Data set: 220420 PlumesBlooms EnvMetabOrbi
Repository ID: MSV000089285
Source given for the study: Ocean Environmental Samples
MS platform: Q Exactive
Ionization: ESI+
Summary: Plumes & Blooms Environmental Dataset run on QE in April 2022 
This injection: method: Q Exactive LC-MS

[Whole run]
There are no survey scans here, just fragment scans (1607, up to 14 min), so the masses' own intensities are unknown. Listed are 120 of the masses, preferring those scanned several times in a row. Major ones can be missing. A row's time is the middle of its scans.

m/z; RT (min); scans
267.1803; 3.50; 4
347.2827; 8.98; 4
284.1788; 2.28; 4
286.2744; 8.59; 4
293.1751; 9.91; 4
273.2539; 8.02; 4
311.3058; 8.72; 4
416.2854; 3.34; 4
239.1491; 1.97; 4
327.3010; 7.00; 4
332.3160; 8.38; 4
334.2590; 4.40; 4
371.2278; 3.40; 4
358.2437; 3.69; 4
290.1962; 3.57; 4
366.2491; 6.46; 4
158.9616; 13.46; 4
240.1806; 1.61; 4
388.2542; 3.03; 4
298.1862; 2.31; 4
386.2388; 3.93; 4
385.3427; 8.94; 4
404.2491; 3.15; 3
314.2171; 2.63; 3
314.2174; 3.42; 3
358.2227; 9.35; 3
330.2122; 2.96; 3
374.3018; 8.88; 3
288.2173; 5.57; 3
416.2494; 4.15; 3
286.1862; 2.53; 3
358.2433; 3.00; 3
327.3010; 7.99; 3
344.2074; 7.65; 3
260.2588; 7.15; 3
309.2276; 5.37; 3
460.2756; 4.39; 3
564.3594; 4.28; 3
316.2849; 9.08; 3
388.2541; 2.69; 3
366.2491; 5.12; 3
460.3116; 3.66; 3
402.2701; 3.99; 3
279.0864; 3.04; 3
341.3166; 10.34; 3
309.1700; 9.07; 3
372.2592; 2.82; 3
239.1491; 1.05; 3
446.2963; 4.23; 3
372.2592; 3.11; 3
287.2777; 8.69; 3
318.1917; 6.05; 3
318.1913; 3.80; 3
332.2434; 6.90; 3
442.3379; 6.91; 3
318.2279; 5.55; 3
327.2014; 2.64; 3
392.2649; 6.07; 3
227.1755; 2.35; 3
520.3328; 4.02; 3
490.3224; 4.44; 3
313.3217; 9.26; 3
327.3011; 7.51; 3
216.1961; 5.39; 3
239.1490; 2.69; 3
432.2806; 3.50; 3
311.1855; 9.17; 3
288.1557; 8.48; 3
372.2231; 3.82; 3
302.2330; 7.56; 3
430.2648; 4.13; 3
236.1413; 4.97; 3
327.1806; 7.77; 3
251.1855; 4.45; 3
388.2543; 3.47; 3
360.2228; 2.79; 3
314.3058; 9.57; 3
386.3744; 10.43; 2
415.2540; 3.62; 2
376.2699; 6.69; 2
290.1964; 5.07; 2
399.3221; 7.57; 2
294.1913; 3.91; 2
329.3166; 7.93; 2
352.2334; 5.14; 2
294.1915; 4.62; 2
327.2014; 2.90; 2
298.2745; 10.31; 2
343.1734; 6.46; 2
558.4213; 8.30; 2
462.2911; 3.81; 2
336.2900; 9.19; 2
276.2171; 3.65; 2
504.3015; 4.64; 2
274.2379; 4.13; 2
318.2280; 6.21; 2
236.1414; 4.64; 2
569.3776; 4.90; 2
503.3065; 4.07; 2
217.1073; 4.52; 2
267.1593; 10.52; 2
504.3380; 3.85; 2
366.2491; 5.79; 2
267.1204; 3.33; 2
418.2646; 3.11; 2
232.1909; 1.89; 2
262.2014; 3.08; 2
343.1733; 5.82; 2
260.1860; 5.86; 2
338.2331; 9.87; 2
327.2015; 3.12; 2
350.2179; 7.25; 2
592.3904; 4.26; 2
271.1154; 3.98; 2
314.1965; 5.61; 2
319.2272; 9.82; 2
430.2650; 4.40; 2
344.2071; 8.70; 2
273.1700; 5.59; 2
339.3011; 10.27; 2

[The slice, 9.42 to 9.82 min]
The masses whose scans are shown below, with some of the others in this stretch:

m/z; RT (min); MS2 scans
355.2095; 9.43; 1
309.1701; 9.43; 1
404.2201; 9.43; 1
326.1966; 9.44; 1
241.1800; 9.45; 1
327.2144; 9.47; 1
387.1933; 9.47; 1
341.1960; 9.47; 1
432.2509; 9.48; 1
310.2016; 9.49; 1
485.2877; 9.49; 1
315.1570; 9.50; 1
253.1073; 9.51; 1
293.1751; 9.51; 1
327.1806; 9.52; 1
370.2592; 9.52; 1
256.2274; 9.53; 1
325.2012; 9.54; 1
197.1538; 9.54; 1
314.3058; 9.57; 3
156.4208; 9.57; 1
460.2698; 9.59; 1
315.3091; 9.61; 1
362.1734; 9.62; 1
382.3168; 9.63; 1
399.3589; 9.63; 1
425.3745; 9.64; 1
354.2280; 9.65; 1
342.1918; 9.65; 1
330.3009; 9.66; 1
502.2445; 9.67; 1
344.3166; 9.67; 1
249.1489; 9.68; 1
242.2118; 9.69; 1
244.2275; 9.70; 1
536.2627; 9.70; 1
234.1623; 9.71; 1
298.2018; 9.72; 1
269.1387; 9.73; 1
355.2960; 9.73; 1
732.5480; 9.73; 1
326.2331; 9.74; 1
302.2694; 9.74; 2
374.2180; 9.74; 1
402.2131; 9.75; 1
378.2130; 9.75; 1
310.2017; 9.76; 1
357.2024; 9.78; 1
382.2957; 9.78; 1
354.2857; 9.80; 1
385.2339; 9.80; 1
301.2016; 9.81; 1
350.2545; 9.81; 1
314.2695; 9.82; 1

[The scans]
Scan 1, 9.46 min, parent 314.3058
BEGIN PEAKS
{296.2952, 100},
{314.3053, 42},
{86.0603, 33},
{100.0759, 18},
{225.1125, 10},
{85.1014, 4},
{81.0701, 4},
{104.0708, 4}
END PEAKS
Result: C19H40NO2+; most likely C19H39NO2 as [M+H]+. No structure assigned.
Peaks: 81.0701 C6H9+; 85.1014 C6H13+; 86.0603 C4H8NO+; 100.0759 C5H10NO+; 296.2952 C19H38NO+ (loss of H2O); 314.3053 precursor

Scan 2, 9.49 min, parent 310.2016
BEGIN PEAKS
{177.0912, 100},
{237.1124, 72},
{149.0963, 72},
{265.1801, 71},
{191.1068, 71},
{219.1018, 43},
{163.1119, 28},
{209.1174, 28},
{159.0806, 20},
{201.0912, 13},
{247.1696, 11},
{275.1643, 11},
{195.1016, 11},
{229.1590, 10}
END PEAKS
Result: C17H28NO4+; most likely C17H24O4 as [M+NH4]+. No structure assigned.
Peaks: 149.0963 C10H13O+ (loss of C7H15NO3); 159.0806 C11H11O+; 163.1119 C11H15O+ (loss of C6H13NO3); 177.0912 C11H13O2+ (loss of C6H15NO2); 191.1068 C12H15O2+ (loss of C5H13NO2); 195.1016 C11H15O3+ (loss of C6H13NO); 209.1174 C12H17O3+ (loss of C5H11NO); 229.1590 C16H21O+; 237.1124 C13H17O4+ (loss of C4H11N); 247.1696 C16H23O2+ (loss of CH5NO2); 265.1801 C16H25O3+ (loss of CH3NO); 275.1643 C17H23O3+ (loss of H2O + NH3)

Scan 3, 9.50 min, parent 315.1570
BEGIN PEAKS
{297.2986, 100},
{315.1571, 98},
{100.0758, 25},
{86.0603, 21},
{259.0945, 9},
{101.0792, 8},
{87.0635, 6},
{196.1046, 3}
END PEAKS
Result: Comes out with scan 2, and the two masses fit one molecule, C17H24O4, as [M+NH4]+ there and [M+Na]+ here. The ion is then C17H24NaO4+.

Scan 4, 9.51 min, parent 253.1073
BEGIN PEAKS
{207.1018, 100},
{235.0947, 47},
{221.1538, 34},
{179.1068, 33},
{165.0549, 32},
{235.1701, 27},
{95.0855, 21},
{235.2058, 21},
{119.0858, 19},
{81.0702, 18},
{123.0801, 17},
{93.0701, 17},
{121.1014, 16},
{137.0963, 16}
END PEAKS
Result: Composition C13H17O5+; not identified further.
Peaks: 81.0702 C6H9+ (loss of C7H8O5); 93.0701 C7H9+ (loss of C6H8O5); 95.0855 C7H11+ (loss of C6H6O5); 119.0858 C9H11+ (loss of C4H6O5); 121.1014 C9H13+ (loss of C4H4O5); 123.0801 C8H11O+ (loss of C5H6O4); 137.0963 C9H13O+ (loss of C4H4O4); 165.0549 C9H9O3+ (loss of C4H8O2); 179.1068 C11H15O2+ (loss of C2H2O3); 207.1018 C12H15O3+ (loss of CH2O2)

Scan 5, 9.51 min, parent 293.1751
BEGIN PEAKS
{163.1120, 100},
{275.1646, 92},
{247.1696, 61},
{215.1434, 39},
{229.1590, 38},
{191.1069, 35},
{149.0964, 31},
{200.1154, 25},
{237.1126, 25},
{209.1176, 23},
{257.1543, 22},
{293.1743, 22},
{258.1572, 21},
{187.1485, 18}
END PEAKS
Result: Appears at about the same time as scan 2, and the two masses fit one molecule, C17H24O4, as [M+NH4]+ there and [M+H]+ here. That would make the ion C17H25O4+.
Peaks: 149.0964 C10H13O+ (loss of C7H12O3); 163.1120 C11H15O+ (loss of C6H10O3); 187.1485 C14H19+ (loss of C3H6O4); 191.1069 C12H15O2+ (loss of C5H10O2); 209.1176 C12H17O3+ (loss of C5H8O); 215.1434 C15H19O+ (loss of C2H6O3); 229.1590 C16H21O+ (loss of CH2O2 + H2O); 237.1126 C13H17O4+ (loss of C4H8); 247.1696 C16H23O2+ (loss of CH2O2); 257.1543 C17H21O2+ (loss of 2 H2O); 275.1646 C17H23O3+ (loss of H2O); 293.1743 precursor

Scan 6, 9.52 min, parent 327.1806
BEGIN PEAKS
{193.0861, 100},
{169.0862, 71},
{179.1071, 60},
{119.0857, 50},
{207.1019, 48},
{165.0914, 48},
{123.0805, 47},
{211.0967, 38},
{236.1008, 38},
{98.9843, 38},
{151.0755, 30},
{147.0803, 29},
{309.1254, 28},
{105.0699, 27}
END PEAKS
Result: Best ion formula, uncertain: C17H27O6+. This ion alone may not settle the call.
Peaks: 105.0699 C8H9+; 119.0857 C9H11+; 123.0805 C8H11O+; 147.0803 C10H11O+ (loss of C7H16O5); 151.0755 C9H11O2+ (loss of C8H16O4); 165.0914 C10H13O2+ (loss of C7H14O4); 169.0862 C9H13O3+ (loss of C8H14O3); 179.1071 C11H15O2+ (loss of C6H12O4); 193.0861 C11H13O3+ (loss of C6H14O3); 207.1019 C12H15O3+ (loss of C5H12O3); 211.0967 C11H15O4+ (loss of C6H12O2)

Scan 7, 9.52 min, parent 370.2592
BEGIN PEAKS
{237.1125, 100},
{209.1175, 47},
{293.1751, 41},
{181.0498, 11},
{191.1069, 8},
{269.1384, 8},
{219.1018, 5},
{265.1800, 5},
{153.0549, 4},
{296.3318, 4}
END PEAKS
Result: Best ion formula, uncertain: C20H36NO5+. Some main peaks are unassigned, so the spectrum may be mixed.

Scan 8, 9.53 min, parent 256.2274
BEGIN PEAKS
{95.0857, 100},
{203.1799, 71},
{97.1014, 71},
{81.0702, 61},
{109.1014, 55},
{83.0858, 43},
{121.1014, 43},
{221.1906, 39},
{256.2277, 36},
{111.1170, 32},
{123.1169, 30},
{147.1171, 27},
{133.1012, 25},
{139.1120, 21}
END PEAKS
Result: Composition C15H30NO2+; not identified further.
Peaks: 81.0702 C6H9+ (loss of C9H21NO2); 83.0858 C6H11+ (loss of C9H19NO2); 95.0857 C7H11+ (loss of C8H19NO2); 97.1014 C7H13+ (loss of C8H17NO2); 109.1014 C8H13+ (loss of C7H17NO2); 111.1170 C8H15+ (loss of C7H15NO2); 121.1014 C9H13+; 123.1169 C9H15+ (loss of C6H15NO2); 133.1012 C10H13+; 139.1120 C9H15O+ (loss of C6H15NO); 203.1799 C15H23+ (loss of 2 H2O + NH3); 221.1906 C15H25O+ (loss of H2O + NH3); 256.2277 precursor

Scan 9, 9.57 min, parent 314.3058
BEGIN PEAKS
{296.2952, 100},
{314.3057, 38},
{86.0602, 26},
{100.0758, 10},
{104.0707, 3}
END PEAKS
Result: C19H40NO2+; most likely C19H39NO2 as [M+H]+. No structure assigned.
Peaks: 86.0602 C4H8NO+; 100.0758 C5H10NO+; 296.2952 C19H38NO+ (loss of H2O); 314.3057 precursor

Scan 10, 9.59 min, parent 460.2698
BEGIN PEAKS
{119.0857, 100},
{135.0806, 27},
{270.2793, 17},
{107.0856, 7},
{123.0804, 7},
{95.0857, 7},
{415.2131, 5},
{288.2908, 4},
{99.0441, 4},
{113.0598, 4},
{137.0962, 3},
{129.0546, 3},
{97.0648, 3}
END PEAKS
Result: C26H38NO6+; most likely C26H34O6 as [M+NH4]+. No structure assigned. This scan alone may not settle the call.
Peaks: 95.0857 C7H11+; 107.0856 C8H11+; 119.0857 C9H11+; 123.0804 C8H11O+; 135.0806 C9H11O+; 415.2131 C24H31O6+ (loss of C2H7N)

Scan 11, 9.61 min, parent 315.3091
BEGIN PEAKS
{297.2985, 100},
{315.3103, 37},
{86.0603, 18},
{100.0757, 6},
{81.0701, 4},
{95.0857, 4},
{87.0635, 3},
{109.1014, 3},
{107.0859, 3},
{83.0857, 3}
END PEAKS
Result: Losses from the precursor: H2O to 297.2985. Small ions: 100.0757 C5H10NO+, 86.0603 C4H8NO+.

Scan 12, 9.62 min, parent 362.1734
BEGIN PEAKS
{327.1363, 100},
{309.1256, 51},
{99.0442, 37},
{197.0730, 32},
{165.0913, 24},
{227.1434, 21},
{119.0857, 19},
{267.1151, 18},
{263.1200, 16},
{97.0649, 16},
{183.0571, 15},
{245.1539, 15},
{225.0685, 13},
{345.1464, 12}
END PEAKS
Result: C17H29ClNO5+; most likely C17H25ClO5 as [M+NH4]+. No structure assigned.
Peaks: 97.0649 C6H9O+; 99.0442 C5H7O2+; 119.0857 C9H11+; 165.0913 C10H13O2+ (loss of C7H16ClNO3); 183.0571 C10H12ClO+ (loss of C7H17NO4); 197.0730 C11H14ClO+ (loss of C6H15NO4); 227.1434 C16H19O+; 245.1539 C16H21O2+; 263.1200 C16H20ClO+; 267.1151 C15H20ClO2+; 309.1256 C17H22ClO3+ (loss of 2 H2O + NH3); 327.1363 C17H24ClO4+ (loss of H2O + NH3); 345.1464 C17H26ClO5+ (loss of NH3)

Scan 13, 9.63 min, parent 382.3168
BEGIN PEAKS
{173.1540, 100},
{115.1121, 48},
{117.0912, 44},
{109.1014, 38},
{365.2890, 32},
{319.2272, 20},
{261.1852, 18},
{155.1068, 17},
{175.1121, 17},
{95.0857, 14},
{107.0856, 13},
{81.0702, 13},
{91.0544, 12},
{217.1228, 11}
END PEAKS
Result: C19H44NO6+; most likely C19H40O6 as [M+NH4]+. No structure assigned. Class: Organooxygen compounds.
Peaks: 81.0702 C6H9+; 91.0544 C7H7+; 95.0857 C7H11+; 107.0856 C8H11+; 109.1014 C8H13+; 115.1121 C7H15O+; 117.0912 C6H13O2+; 155.1068 C9H15O2+; 173.1540 C10H21O2+; 175.1121 C12H15O+; 365.2890 C19H41O6+ (loss of NH3)
Possible structures for C19H40O6 [M+NH4]+ (probability): 5,8,11,14-tetramethyl-4,7,10,13,16-pentaoxaicosan-2-ol, CCCCOCC(C)OCC(C)OCC(C)OCC(C)OCC(C)O, p=7%; CCCCOC(C)COC(C)COC(C)COC(C)COC(C)CO, p=4%; not listed, p=89%

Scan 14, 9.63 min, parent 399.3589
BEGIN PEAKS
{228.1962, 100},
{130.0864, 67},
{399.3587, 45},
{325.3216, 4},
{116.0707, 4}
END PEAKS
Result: C23H47N2O3+; most likely C23H46N2O3 as [M+H]+. No structure assigned. Class: Carboxylic acids and derivatives.
Peaks: 130.0864 C6H12NO2+; 228.1962 C13H26NO2+ (loss of C10H21NO); 399.3587 precursor

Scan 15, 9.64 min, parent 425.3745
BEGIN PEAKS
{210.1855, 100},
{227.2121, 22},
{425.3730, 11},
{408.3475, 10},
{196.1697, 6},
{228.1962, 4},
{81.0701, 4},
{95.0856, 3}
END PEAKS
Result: Best ion formula, uncertain: C25H49N2O3+.
Peaks: 196.1697 C12H22NO+; 210.1855 C13H24NO+; 227.2121 C13H27N2O+ (loss of C12H22O2); 228.1962 C13H26NO2+ (loss of C12H23NO); 408.3475 C25H46NO3+ (loss of NH3); 425.3730 precursor

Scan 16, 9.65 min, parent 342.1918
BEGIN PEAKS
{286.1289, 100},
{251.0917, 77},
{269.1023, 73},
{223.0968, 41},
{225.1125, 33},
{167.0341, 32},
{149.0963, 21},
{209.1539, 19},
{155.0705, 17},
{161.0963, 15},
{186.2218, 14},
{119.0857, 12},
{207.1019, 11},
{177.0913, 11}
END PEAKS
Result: Composition C17H28NO6+; not identified further.
Peaks: 119.0857 C9H11+; 149.0963 C10H13O+ (loss of C7H15NO5); 155.0705 C8H11O3+ (loss of C9H17NO3); 161.0963 C11H13O+ (loss of C6H15NO5); 167.0341 C8H7O4+ (loss of C9H21NO2); 177.0913 C11H13O2+ (loss of C6H15NO4); 207.1019 C12H15O3+ (loss of C5H13NO3); 209.1539 C13H21O2+ (loss of C4H7NO4); 223.0968 C12H15O4+ (loss of C5H13NO2); 225.1125 C12H17O4+ (loss of C5H11NO2); 269.1023 C13H17O6+ (loss of C4H11N); 286.1289 C13H20NO6+ (loss of C4H8)

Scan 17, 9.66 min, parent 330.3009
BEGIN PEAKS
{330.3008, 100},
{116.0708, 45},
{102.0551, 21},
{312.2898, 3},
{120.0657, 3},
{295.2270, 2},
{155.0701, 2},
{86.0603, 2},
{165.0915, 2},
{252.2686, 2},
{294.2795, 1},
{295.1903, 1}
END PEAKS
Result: Tentatively CCCCCCCCCCCCCCCNC(C(=O)O)C(C)O or a related isomer (C19H39NO3, [M+H]+).
Peaks: 86.0603 C4H8NO+; 102.0551 C4H8NO2+; 116.0708 C5H10NO2+; 120.0657 C4H10NO3+; 312.2898 C19H38NO2+ (loss of H2O); 330.3008 precursor

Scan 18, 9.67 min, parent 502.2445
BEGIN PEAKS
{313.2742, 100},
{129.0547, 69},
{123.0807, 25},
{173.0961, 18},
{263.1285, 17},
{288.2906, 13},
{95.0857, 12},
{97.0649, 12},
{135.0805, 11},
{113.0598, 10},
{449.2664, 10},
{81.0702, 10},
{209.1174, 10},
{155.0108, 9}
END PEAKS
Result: Best ion formula, uncertain: C27H36NO8+.
Peaks: 81.0702 C6H9+; 95.0857 C7H11+; 97.0649 C6H9O+; 113.0598 C6H9O2+; 123.0807 C8H11O+; 129.0547 C6H9O3+; 135.0805 C9H11O+; 173.0961 C12H13O+; 209.1174 C12H17O3+; 263.1285 C15H19O4+
Possible structures for C27H32O8 [M+NH4]+ (probability): C=CC(=O)OCC(O)COc1ccc(C(C)(C)c2ccc(OCC(O)COC(=O)C=C)cc2)cc1, p=38%; not listed, p=62%

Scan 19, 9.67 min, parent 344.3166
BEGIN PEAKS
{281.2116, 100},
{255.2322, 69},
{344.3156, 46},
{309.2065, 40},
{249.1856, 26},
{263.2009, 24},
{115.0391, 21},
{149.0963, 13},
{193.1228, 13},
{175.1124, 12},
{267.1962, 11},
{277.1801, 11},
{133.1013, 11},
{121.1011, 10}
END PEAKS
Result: Composition C20H42NO3+; not identified further. This scan alone may not settle the call. Some main peaks are unassigned, so the spectrum may be mixed.

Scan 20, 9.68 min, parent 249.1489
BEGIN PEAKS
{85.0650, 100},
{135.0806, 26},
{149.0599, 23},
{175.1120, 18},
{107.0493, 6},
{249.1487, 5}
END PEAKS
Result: Composition C15H21O3+; not identified further.
Peaks: 85.0650 C5H9O+ (loss of C10H12O2); 107.0493 C7H7O+ (loss of C8H14O2); 135.0806 C9H11O+ (loss of C6H10O2); 149.0599 C9H9O2+ (loss of C6H12O); 175.1120 C12H15O+ (loss of C3H6O2); 249.1487 precursor

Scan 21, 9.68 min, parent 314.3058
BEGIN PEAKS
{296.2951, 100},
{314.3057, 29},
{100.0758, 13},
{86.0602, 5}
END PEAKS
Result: C19H40NO2+; most likely C19H39NO2 as [M+H]+. No structure assigned.
Peaks: 86.0602 C4H8NO+; 100.0758 C5H10NO+; 296.2951 C19H38NO+ (loss of H2O); 314.3057 precursor

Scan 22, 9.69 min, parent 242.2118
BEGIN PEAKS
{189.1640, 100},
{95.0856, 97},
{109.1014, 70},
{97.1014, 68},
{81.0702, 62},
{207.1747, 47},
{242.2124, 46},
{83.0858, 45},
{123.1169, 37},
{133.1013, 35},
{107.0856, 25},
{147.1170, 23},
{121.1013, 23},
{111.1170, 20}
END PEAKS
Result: Composition C14H28NO2+; not identified further.
Peaks: 81.0702 C6H9+ (loss of C8H19NO2); 83.0858 C6H11+ (loss of C8H17NO2); 95.0856 C7H11+ (loss of C7H17NO2); 97.1014 C7H13+ (loss of C7H15NO2); 107.0856 C8H11+; 109.1014 C8H13+ (loss of C6H15NO2); 111.1170 C8H15+ (loss of C6H13NO2); 121.1013 C9H13+; 123.1169 C9H15+ (loss of C5H13NO2); 133.1013 C10H13+; 147.1170 C11H15+; 189.1640 C14H21+ (loss of 2 H2O + NH3); 207.1747 C14H23O+ (loss of H2O + NH3); 242.2124 precursor

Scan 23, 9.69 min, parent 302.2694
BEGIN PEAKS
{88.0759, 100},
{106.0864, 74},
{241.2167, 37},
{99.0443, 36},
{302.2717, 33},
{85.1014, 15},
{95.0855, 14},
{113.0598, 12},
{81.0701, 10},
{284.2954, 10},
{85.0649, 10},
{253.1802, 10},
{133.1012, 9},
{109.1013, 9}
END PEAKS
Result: C17H36NO3+; most likely C17H35NO3 as [M+H]+. No structure assigned.
Peaks: 81.0701 C6H9+; 85.0649 C5H9O+; 85.1014 C6H13+; 88.0759 C4H10NO+; 95.0855 C7H11+; 99.0443 C5H7O2+; 106.0864 C4H12NO2+ (loss of C13H24O); 109.1013 C8H13+; 113.0598 C6H9O2+; 133.1012 C10H13+; 241.2167 C15H29O2+ (loss of C2H7NO); 302.2717 precursor

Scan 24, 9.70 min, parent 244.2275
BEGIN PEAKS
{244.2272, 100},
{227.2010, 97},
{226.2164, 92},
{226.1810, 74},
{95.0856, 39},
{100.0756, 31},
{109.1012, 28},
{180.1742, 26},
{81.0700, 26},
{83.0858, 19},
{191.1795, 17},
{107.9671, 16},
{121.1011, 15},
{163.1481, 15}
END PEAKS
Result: Tentatively N-lauroylethanolamine, CCCCCCCCCCCC(=O)NCCO or a related isomer (C14H29NO2, [M+H]+). Class: Organonitrogen compounds.
Peaks: 81.0700 C6H9+; 83.0858 C6H11+ (loss of C8H19NO2); 95.0856 C7H11+; 100.0756 C5H10NO+ (loss of C9H20O); 109.1012 C8H13+; 121.1011 C9H13+; 163.1481 C12H19+; 180.1742 C12H22N+; 191.1795 C14H23+ (loss of 2 H2O + NH3); 226.2164 C14H28NO+ (loss of H2O); 227.2010 C14H27O2+ (loss of NH3); 244.2272 precursor

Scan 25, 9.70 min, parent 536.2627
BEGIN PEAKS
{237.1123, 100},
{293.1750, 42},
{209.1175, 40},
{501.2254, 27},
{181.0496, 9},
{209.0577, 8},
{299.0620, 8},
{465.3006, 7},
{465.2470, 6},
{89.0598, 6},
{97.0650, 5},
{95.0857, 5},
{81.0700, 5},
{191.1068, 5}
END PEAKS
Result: Losses from the precursor: H2O + NH3 to 501.2254. Small ions: 97.0650 C6H9O+, 89.0598 C4H9O2+.

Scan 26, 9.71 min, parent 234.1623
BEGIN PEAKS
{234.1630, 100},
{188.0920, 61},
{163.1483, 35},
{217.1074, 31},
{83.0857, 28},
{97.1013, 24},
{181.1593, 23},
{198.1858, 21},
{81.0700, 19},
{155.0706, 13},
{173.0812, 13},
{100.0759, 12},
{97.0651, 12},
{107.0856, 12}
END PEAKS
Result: Best ion formula, uncertain: C12H25ClNO+.

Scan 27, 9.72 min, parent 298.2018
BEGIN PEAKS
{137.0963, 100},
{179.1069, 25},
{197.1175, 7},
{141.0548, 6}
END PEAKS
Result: Composition C16H28NO4+; not identified further.
Peaks: 137.0963 C9H13O+ (loss of C7H15NO3); 141.0548 C7H9O3+ (loss of C9H19NO); 179.1069 C11H15O2+ (loss of C5H13NO2); 197.1175 C11H17O3+ (loss of C5H11NO)

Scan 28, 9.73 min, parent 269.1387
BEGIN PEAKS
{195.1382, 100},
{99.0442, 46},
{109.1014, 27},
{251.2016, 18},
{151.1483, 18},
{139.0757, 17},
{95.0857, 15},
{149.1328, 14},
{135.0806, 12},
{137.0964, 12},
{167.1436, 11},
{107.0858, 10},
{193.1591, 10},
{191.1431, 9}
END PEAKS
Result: Best ion formula, uncertain: C14H21O5+.
Peaks: 95.0857 C7H11+ (loss of C7H10O5); 99.0442 C5H7O2+ (loss of C9H14O3); 107.0858 C8H11+ (loss of C6H10O5); 109.1014 C8H13+ (loss of C6H8O5); 135.0806 C9H11O+ (loss of C5H10O4); 137.0964 C9H13O+ (loss of C5H8O4); 139.0757 C8H11O2+ (loss of C6H10O3); 149.1328 C11H17+ (loss of C3H4O5); 151.1483 C11H19+ (loss of C3H2O5); 167.1436 C11H19O+ (loss of C3H2O4); 191.1431 C13H19O+ (loss of CH2O4); 195.1382 C12H19O2+ (loss of C2H2O3)

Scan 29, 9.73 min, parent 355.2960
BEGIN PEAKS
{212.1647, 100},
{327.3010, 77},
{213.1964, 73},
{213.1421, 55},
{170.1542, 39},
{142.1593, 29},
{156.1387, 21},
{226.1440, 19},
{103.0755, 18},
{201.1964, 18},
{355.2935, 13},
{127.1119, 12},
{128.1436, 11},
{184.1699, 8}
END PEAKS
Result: C20H39N2O3+; most likely C20H38N2O3 as [M+H]+. No structure assigned.
Peaks: 103.0755 C5H11O2+; 127.1119 C8H15O+; 128.1436 C8H18N+; 142.1593 C9H20N+; 156.1387 C9H18NO+ (loss of C11H21NO2); 170.1542 C10H20NO+ (loss of C10H19NO2); 184.1699 C11H22NO+ (loss of C9H17NO2); 201.1964 C11H25N2O+ (loss of C9H14O2); 212.1647 C12H22NO2+ (loss of C8H17NO); 213.1964 C12H25N2O+ (loss of C8H14O2); 226.1440 C12H20NO3+ (loss of C8H19N); 327.3010 C19H39N2O2+ (loss of CO); 355.2935 precursor

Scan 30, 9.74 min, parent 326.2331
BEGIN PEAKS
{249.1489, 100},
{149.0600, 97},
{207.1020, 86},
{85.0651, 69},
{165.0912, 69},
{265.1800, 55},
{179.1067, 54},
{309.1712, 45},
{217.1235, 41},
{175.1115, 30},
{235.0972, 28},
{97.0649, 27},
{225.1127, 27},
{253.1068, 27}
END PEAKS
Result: Best ion formula, uncertain: C18H32NO4+.
Peaks: 85.0651 C5H9O+; 97.0649 C6H9O+; 149.0600 C9H9O2+; 165.0912 C10H13O2+ (loss of C8H19NO2); 175.1115 C12H15O+; 179.1067 C11H15O2+ (loss of C7H17NO2); 225.1127 C12H17O4+ (loss of C6H15N); 249.1489 C15H21O3+; 265.1800 C16H25O3+ (loss of C2H7NO)

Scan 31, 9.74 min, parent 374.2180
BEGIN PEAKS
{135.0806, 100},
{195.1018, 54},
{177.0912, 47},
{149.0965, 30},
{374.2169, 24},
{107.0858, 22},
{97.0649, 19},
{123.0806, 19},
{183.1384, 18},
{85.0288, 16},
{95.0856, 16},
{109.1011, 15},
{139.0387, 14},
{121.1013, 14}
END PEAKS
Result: Best ion formula, uncertain: C18H32NO7+.
Peaks: 85.0288 C4H5O2+; 95.0856 C7H11+; 97.0649 C6H9O+; 107.0858 C8H11+; 109.1011 C8H13+; 121.1013 C9H13+; 123.0806 C8H11O+; 135.0806 C9H11O+; 139.0387 C7H7O3+; 149.0965 C10H13O+; 177.0912 C11H13O2+; 183.1384 C11H19O2+ (loss of C7H13NO5); 195.1018 C11H15O3+ (loss of C7H17NO4); 374.2169 precursor

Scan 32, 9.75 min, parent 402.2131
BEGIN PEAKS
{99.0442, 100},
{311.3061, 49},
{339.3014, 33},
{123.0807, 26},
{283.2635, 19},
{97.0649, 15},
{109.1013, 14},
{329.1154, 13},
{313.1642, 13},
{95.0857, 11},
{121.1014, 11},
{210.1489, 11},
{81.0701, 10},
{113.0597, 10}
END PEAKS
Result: Best ion formula, uncertain: C19H32NO8+.
Peaks: 81.0701 C6H9+; 95.0857 C7H11+; 97.0649 C6H9O+; 99.0442 C5H7O2+; 109.1013 C8H13+; 113.0597 C6H9O2+; 121.1014 C9H13+; 123.0807 C8H11O+; 210.1489 C12H20NO2+ (loss of C7H12O6); 313.1642 C16H25O6+ (loss of C3H7NO2)

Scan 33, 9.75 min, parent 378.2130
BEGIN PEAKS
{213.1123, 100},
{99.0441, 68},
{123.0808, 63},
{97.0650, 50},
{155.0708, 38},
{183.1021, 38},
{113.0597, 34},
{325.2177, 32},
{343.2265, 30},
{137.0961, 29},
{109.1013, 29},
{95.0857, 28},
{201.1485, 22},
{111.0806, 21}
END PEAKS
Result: Best ion formula, uncertain: C17H32NO8+. The call may need more than this one scan.
Peaks: 95.0857 C7H11+; 97.0650 C6H9O+; 99.0441 C5H7O2+; 109.1013 C8H13+; 111.0806 C7H11O+; 113.0597 C6H9O2+; 123.0808 C8H11O+; 137.0961 C9H13O+; 155.0708 C8H11O3+; 183.1021 C10H15O3+ (loss of C7H17NO5); 201.1485 C11H21O3+ (loss of C6H11NO5); 213.1123 C11H17O4+ (loss of C6H15NO4)
Possible structures for C17H28O8 [M+NH4]+ (probability): C(OCC(COCC1CO1)(COCC1CO1)COCC1CO1)C1CO1, p=13%; not listed, p=87%

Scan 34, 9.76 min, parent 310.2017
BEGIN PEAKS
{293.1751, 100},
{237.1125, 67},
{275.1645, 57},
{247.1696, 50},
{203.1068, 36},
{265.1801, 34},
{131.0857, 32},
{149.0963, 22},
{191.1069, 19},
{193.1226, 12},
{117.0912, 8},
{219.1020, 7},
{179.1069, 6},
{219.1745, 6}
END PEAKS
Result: C17H28NO4+; most likely C17H24O4 as [M+NH4]+. No structure assigned.
Peaks: 117.0912 C6H13O2+ (loss of C11H15NO2); 131.0857 C10H11+ (loss of C7H17NO4); 149.0963 C10H13O+ (loss of C7H15NO3); 179.1069 C11H15O2+ (loss of C6H13NO2); 191.1069 C12H15O2+ (loss of C5H13NO2); 193.1226 C12H17O2+ (loss of C5H11NO2); 219.1745 C15H23O+ (loss of C2H5NO3); 237.1125 C13H17O4+ (loss of C4H11N); 247.1696 C16H23O2+ (loss of CH5NO2); 265.1801 C16H25O3+ (loss of CH3NO); 275.1645 C17H23O3+ (loss of H2O + NH3); 293.1751 C17H25O4+ (loss of NH3)

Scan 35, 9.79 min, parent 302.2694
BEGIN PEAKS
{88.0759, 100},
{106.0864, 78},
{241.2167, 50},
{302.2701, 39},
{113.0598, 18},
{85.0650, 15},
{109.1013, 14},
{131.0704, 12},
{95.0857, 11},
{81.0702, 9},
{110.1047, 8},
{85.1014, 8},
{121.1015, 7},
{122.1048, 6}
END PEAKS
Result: C17H36NO3+; most likely C17H35NO3 as [M+H]+. No structure assigned. Class: Fatty Acyls.
Peaks: 81.0702 C6H9+; 85.0650 C5H9O+; 85.1014 C6H13+; 88.0759 C4H10NO+; 95.0857 C7H11+; 106.0864 C4H12NO2+ (loss of C13H24O); 109.1013 C8H13+; 113.0598 C6H9O2+; 121.1015 C9H13+; 131.0704 C6H11O3+ (loss of C11H25N); 241.2167 C15H29O2+ (loss of C2H7NO); 302.2701 precursor
Possible structures for C17H35NO3 [M+H]+ (probability): N,N-bis(2-hydroxyethyl)tridecanamide, CCCCCCCCCCCCC(=O)N(CCO)CCO, p=48%; 2-(2-hydroxyethylamino)ethyl tridecanoate, CCCCCCCCCCCCC(=O)OCCNCCO, p=6%; not listed, p=46%

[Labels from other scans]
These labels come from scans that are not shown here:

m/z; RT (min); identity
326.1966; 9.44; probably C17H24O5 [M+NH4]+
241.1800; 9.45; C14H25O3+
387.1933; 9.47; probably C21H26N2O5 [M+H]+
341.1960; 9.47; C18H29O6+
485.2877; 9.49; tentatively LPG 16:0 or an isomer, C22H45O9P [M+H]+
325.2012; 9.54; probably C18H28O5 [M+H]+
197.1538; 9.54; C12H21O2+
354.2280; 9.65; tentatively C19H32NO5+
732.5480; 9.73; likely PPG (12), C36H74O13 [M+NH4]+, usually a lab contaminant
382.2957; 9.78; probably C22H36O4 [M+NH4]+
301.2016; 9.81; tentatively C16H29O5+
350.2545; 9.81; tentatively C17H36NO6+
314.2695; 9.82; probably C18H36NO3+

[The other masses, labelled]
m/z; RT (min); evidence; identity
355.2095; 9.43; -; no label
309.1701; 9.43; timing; probably [M+H]+ of the molecule that gives 326.1966 (C17H24O5)
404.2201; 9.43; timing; probably [M+NH4]+ of the molecule that gives 387.1933 (C21H26N2O5)
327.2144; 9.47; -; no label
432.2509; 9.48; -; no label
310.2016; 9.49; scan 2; probably C17H24O4 [M+NH4]+
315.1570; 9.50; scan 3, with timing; probably [M+Na]+ of the molecule that gives 310.2016 (C17H24O4)
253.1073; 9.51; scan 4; C13H17O5+
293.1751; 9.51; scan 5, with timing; probably [M+H]+ of the molecule that gives 310.2016 (C17H24O4)
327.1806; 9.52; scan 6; tentatively C17H27O6+
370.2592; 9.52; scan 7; tentatively C20H36NO5+ (the spectrum may be mixed)
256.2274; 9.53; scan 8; C15H30NO2+
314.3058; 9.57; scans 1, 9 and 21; probably C19H39NO2 [M+H]+
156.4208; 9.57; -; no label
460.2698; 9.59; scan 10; probably C26H34O6 [M+NH4]+
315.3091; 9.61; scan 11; no label
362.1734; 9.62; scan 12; probably C17H25ClO5 [M+NH4]+
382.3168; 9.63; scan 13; probably C19H40O6 [M+NH4]+
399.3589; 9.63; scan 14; probably C23H46N2O3 [M+H]+
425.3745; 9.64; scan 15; tentatively C25H49N2O3+
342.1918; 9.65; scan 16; C17H28NO6+
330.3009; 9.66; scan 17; tentatively CCCCCCCCCCCCCCCNC(C(=O)O)C(C)O or an isomer, C19H39NO3 [M+H]+
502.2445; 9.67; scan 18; tentatively C27H36NO8+
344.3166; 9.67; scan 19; probably C20H42NO3+ (the spectrum may be mixed)
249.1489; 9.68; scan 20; C15H21O3+
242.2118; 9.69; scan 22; C14H28NO2+
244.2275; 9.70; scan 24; tentatively N-lauroylethanolamine or an isomer, C14H29NO2 [M+H]+
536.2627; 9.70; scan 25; no label
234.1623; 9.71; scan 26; tentatively C12H25ClNO+
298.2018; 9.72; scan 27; C16H28NO4+
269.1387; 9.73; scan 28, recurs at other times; tentatively C14H21O5+ (perhaps background, or a peak's tail)
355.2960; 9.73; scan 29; probably C20H38N2O3 [M+H]+
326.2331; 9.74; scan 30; tentatively C18H32NO4+
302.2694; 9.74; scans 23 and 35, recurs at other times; probably C17H35NO3 [M+H]+ (perhaps background, or a peak's tail)
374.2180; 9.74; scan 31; tentatively C18H32NO7+
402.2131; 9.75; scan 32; tentatively C19H32NO8+
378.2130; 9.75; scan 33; tentatively C17H32NO8+
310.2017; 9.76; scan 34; probably C17H24O4 [M+NH4]+
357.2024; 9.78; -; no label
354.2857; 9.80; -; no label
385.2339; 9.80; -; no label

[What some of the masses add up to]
- At 9.44 min, 2 masses probably come from one molecule, C17H24O5: 326.1966 [M+NH4]+ and 309.1701 [M+H]+.
- At 9.47 min, 2 masses probably come from one molecule, C21H26N2O5: 387.1933 [M+H]+ and 404.2201 [M+NH4]+.
- At 9.49 min, 3 masses probably come from one molecule, C17H24O4: 310.2016 [M+NH4]+, 293.1751 [M+H]+ and 315.1570 [M+Na]+.